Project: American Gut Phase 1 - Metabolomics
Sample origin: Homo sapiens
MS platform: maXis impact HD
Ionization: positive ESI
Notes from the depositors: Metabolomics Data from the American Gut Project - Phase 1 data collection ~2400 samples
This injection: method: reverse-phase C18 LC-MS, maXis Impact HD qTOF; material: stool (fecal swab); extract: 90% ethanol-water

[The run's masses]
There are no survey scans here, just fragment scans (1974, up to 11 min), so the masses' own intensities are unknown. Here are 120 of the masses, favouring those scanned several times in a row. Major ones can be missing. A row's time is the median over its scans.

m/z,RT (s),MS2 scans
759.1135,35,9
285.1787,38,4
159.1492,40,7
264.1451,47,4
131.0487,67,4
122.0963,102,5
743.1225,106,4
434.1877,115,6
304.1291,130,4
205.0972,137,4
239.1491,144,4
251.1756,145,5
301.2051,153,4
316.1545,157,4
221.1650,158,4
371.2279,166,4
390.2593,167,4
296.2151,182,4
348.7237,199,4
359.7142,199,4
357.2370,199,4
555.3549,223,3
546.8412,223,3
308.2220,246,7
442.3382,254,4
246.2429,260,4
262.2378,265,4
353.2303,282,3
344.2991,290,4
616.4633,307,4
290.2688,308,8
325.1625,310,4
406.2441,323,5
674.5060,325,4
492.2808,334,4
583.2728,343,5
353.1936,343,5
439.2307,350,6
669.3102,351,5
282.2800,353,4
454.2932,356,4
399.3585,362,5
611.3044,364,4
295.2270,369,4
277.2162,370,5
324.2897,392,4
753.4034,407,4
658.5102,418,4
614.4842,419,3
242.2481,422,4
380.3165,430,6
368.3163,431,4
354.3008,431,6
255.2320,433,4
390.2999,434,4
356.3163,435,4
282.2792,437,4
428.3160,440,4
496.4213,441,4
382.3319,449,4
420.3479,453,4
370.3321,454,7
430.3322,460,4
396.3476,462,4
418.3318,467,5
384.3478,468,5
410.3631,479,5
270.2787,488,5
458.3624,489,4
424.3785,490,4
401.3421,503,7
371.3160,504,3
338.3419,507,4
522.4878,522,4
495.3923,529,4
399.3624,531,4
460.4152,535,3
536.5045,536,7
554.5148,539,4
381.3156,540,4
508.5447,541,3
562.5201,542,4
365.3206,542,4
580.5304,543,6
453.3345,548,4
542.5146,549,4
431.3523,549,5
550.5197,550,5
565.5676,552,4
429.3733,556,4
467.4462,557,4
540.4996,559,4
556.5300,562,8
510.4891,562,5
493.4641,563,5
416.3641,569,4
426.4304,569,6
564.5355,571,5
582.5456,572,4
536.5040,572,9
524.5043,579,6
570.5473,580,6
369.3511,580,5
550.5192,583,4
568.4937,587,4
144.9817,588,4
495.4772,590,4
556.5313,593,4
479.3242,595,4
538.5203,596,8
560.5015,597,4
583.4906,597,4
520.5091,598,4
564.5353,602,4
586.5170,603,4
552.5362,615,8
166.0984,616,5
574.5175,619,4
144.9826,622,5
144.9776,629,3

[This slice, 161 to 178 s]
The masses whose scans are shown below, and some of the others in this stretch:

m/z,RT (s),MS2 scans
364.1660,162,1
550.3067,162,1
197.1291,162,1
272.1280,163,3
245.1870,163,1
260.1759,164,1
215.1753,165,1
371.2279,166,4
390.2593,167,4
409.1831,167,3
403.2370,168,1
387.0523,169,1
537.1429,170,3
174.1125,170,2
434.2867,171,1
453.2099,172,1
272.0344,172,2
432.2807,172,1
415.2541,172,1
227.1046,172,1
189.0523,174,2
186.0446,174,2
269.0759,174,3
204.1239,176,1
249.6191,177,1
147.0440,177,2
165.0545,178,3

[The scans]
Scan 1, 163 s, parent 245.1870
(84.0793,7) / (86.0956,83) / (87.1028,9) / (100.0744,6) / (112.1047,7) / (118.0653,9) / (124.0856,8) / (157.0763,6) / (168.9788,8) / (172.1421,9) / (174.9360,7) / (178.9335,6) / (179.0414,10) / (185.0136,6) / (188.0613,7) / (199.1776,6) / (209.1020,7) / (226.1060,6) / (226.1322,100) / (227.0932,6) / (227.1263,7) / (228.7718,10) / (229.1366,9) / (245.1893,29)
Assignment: Tentative composition C12H25N2O3+. This scan alone may not settle the call.

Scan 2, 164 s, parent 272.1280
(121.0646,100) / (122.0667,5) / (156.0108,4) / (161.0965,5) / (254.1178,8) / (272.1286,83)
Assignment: The ion is C16H18NO3+.
Peak formulas, by exact mass: 272.1286: C16H18NO3+ (precursor); 254.1178: C16H16NO2+; 161.0965: C11H13O+; 121.0646: C8H9O+

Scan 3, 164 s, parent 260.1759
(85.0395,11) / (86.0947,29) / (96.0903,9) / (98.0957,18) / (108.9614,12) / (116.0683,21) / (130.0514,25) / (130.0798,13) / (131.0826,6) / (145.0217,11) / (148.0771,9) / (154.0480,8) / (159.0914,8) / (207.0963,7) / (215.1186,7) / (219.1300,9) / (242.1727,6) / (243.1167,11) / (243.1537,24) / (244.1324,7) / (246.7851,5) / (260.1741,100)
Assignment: Tentative composition C15H22N3O+.

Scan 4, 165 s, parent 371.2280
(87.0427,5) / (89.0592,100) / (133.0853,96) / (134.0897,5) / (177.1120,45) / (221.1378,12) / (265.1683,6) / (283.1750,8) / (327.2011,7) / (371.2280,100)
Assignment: The ion is C16H35O9+. Likely class: Organooxygen compounds.
Peak formulas, by exact mass: 371.2280: C16H35O9+ (precursor); 327.2011: C14H31O8+; 283.1750: C12H27O7+; 221.1378: C10H21O5+; 177.1120: C8H17O4+; 133.0853: C6H13O3+; 89.0592: C4H9O2+

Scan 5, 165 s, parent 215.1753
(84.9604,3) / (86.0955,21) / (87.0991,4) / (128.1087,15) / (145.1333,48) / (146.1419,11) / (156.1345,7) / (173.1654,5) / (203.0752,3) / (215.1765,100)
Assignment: Ion C11H23N2O2+, likely [M+H]+ of C11H22N2O2; structure open. Likely class: Carboxylic acids and derivatives.
Peak formulas, by exact mass: 215.1765: C11H23N2O2+ (precursor); 173.1654: C9H21N2O+; 145.1333: C7H17N2O+; 86.0955: C5H12N+
Possible structures for C11H22N2O2 [M+H]+ (probability): CCCC(=O)NCCCCCNC(C)=O (in silico) 20%; not listed 80%

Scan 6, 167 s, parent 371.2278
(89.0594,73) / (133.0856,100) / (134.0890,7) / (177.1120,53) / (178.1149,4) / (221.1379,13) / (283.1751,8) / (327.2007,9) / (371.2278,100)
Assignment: The ion is C16H35O9+. Likely class: Organooxygen compounds.
Peak formulas, by exact mass: 371.2278: C16H35O9+ (precursor); 327.2007: C14H31O8+; 283.1751: C12H27O7+; 221.1379: C10H21O5+; 177.1120: C8H17O4+; 133.0856: C6H13O3+; 89.0594: C4H9O2+

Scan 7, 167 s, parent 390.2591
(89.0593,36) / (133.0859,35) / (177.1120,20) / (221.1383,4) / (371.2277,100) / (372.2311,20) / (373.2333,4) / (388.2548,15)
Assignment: Small ions: 133.0859 C6H13O3+, 89.0593 C4H9O2+. Often a marker: 133.0859 (polyethylene glycol unit), 89.0593 (polyethylene glycol unit); isomers are possible. No formula scored well. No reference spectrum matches.

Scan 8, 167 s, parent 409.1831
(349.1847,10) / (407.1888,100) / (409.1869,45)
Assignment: The ion is C16H34KO9+. Another ion of the same compound would help confirm this. Some main peaks are unassigned, so the spectrum may be mixed.

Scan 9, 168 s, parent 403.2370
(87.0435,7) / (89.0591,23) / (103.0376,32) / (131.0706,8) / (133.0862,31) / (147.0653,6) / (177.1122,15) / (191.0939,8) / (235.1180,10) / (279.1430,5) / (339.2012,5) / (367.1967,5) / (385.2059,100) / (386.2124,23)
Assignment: Probably not a sample metabolite as such: magnesium adduct ion, MgC14H36N4O6Na+.

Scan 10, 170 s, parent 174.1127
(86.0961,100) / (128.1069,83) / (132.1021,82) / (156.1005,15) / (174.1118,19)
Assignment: Neutral formula C8H15NO3 ([M+H]+); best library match N-acetyl-l-leucine, SMILES O=C(O)C(CC(C)C)N=C(C)O. A positional isomer or stereoisomer could give the same spectrum. Belongs to Organic acids and derivatives > Carboxylic acids and derivatives.
Peak formulas, by exact mass: 174.1118: C8H16NO3+ (precursor); 132.1021: C6H14NO2+; 128.1069: C7H14NO+; 86.0961: C5H12N+

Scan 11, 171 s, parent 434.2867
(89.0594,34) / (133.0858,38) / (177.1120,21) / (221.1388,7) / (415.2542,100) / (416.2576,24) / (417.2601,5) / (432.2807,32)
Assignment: Small ions: 133.0858 C6H13O3+, 89.0594 C4H9O2+. Often a marker: 133.0858 (polyethylene glycol unit), 89.0594 (polyethylene glycol unit); isomers are possible. No formula scored well. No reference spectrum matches.

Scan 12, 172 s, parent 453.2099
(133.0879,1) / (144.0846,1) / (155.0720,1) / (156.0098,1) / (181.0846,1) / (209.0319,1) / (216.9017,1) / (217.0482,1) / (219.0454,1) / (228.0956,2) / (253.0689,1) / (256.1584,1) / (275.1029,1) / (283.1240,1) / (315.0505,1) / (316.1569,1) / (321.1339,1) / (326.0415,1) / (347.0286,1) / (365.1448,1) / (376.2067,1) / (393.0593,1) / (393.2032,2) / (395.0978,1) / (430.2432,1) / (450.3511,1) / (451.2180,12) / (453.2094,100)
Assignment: Tentative composition C24H31F2O6+. This scan alone may not settle the call.

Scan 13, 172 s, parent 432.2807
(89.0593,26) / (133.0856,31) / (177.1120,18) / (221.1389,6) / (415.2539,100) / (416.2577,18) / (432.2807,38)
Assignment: Likely Nonaethylene glycol, OCCOCCOCCOCCOCCOCCOCCOCCOCCO (C18H38O10, [M+NH4]+). Likely class: Organooxygen compounds.
Peak formulas, by exact mass: 432.2807: C18H42NO10+ (precursor); 415.2539: C18H39O10+; 221.1389: C10H21O5+ (piece *CCOCCOCCOCCOCCO); 177.1120: C8H17O4+ (piece *CCOCCOCCOCCO); 133.0856: C6H13O3+ (piece *CCOCCOCCO); 89.0593: C4H9O2+ (piece *CCOCCO)
Possible structures for C18H38O10 [M+NH4]+ (probability): Nonaethylene glycol, OCCOCCOCCOCCOCCOCCOCCOCCOCCO 87%; not listed 13%

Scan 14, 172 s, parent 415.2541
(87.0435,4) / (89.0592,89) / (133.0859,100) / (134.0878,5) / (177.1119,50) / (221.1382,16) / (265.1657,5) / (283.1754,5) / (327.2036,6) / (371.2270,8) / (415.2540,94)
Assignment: Comes out with scan 13, and together they fit one molecule, C18H38O10, as [M+NH4]+ there and [M+H]+ here. [M+H]+ of Nonaethylene glycol (C18H38O10); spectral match. O(CCO)CCOCCOCCOCCOCCOCCOCCOCCO. Class: Organic oxygen compounds > Organooxygen compounds.
Peak formulas, by exact mass: 415.2540: C18H39O10+ (precursor); 371.2270: C16H35O9+; 283.1754: C12H27O7+ (piece *OCCOCCOCCOCCOCCOCCO); 221.1382: C10H21O5+ (piece *CCOCCOCCOCCOCCO); 177.1119: C8H17O4+ (piece *CCOCCOCCOCCO); 133.0859: C6H13O3+ (piece *CCOCCOCCO); 89.0592: C4H9O2+ (piece *CCOCCO); 87.0435: C4H7O2+

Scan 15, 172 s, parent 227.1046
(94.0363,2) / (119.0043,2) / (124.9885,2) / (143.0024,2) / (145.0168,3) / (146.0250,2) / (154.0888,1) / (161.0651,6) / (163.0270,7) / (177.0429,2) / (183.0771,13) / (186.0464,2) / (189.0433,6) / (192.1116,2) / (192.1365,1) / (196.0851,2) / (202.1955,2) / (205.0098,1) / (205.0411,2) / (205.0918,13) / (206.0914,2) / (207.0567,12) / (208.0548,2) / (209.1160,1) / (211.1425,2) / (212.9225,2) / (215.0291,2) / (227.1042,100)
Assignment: Tentative composition C13H16NaO2+. Another ion of the same compound would help confirm this.

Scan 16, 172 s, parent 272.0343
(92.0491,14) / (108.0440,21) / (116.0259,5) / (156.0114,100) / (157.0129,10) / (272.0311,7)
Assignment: Small ions: 108.0440 C6H6NO+, 92.0491 C6H6N+. Candidate ion formulas, none certain: C9H10N3O5S+ 0.19. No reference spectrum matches.

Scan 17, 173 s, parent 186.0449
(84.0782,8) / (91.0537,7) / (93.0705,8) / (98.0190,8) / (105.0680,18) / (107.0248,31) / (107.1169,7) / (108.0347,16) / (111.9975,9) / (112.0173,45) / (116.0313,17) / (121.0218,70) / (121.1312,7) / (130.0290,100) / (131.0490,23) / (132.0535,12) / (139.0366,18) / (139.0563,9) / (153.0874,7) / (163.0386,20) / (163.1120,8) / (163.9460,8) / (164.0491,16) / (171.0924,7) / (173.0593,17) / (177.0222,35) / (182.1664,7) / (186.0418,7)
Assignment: No formula scored well. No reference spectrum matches.

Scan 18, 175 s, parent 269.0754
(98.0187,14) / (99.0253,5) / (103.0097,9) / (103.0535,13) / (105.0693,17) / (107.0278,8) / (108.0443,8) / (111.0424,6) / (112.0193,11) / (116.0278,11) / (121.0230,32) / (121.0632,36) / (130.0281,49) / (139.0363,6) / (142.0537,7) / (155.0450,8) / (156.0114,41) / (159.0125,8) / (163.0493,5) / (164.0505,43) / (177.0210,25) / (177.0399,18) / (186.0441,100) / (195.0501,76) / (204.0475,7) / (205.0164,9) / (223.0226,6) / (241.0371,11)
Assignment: Small ions: 155.0450 C6H7N2O3+, 108.0443 C6H6NO+, 103.0535 C8H7+. No formula scored well. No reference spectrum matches.

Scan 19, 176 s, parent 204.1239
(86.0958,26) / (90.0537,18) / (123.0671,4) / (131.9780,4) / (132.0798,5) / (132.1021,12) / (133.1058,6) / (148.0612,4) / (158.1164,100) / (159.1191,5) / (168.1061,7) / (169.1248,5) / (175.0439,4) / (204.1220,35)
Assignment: Tentative composition C9H18NO4+. This scan alone may not settle the call.
Peak formulas, by exact mass: 204.1220: C9H18NO4+ (precursor); 158.1164: C8H16NO2+; 132.1021: C6H14NO2+; 132.0798: C9H10N+; 86.0958: C5H12N+

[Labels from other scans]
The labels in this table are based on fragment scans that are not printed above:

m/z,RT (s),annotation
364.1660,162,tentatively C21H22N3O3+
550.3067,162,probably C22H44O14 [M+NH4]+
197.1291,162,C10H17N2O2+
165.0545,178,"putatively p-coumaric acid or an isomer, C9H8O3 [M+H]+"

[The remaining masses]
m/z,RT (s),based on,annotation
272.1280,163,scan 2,C16H18NO3+
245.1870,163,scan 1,tentatively C12H25N2O3+
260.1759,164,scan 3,tentatively C15H22N3O+
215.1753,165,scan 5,probably C11H22N2O2 [M+H]+
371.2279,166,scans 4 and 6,C16H35O9+
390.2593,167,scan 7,unlabelled
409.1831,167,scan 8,probably C16H34KO9+ (the spectrum may be mixed)
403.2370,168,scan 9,probably a magnesium adduct ion
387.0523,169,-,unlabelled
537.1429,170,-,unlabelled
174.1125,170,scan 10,"putatively N-acetyl-l-leucine or an isomer, C8H15NO3 [M+H]+"
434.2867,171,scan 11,unlabelled
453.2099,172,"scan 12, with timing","tentatively C24H31F2O6+, though it may just be [M+K]+ of the molecule that gives 415.2541 (putatively Nonaethylene glycol), usually a lab contaminant"
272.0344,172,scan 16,unlabelled
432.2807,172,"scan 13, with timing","probably [M+NH4]+ of the molecule that gives 415.2541 (putatively Nonaethylene glycol), usually a lab contaminant"
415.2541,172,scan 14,"putatively Nonaethylene glycol, C18H38O10 [M+H]+, usually a lab contaminant"
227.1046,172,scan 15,tentatively C13H16NaO2+
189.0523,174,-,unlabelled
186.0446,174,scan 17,unlabelled
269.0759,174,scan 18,unlabelled
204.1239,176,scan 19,tentatively C9H18NO4+
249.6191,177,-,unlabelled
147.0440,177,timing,probably [M+H-H2O]+ of the molecule that gives 165.0545 (putatively p-coumaric acid or an isomer)

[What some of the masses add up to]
- At 172 s, 2 masses probably come from one molecule, putatively Nonaethylene glycol (C18H38O10), usually a lab contaminant: 415.2541 [M+H]+ and 432.2807 [M+NH4]+.
- At 178 s, 2 masses probably come from one molecule, putatively p-coumaric acid or an isomer (C9H8O3): 165.0545 [M+H]+ and 147.0440 [M+H-H2O]+.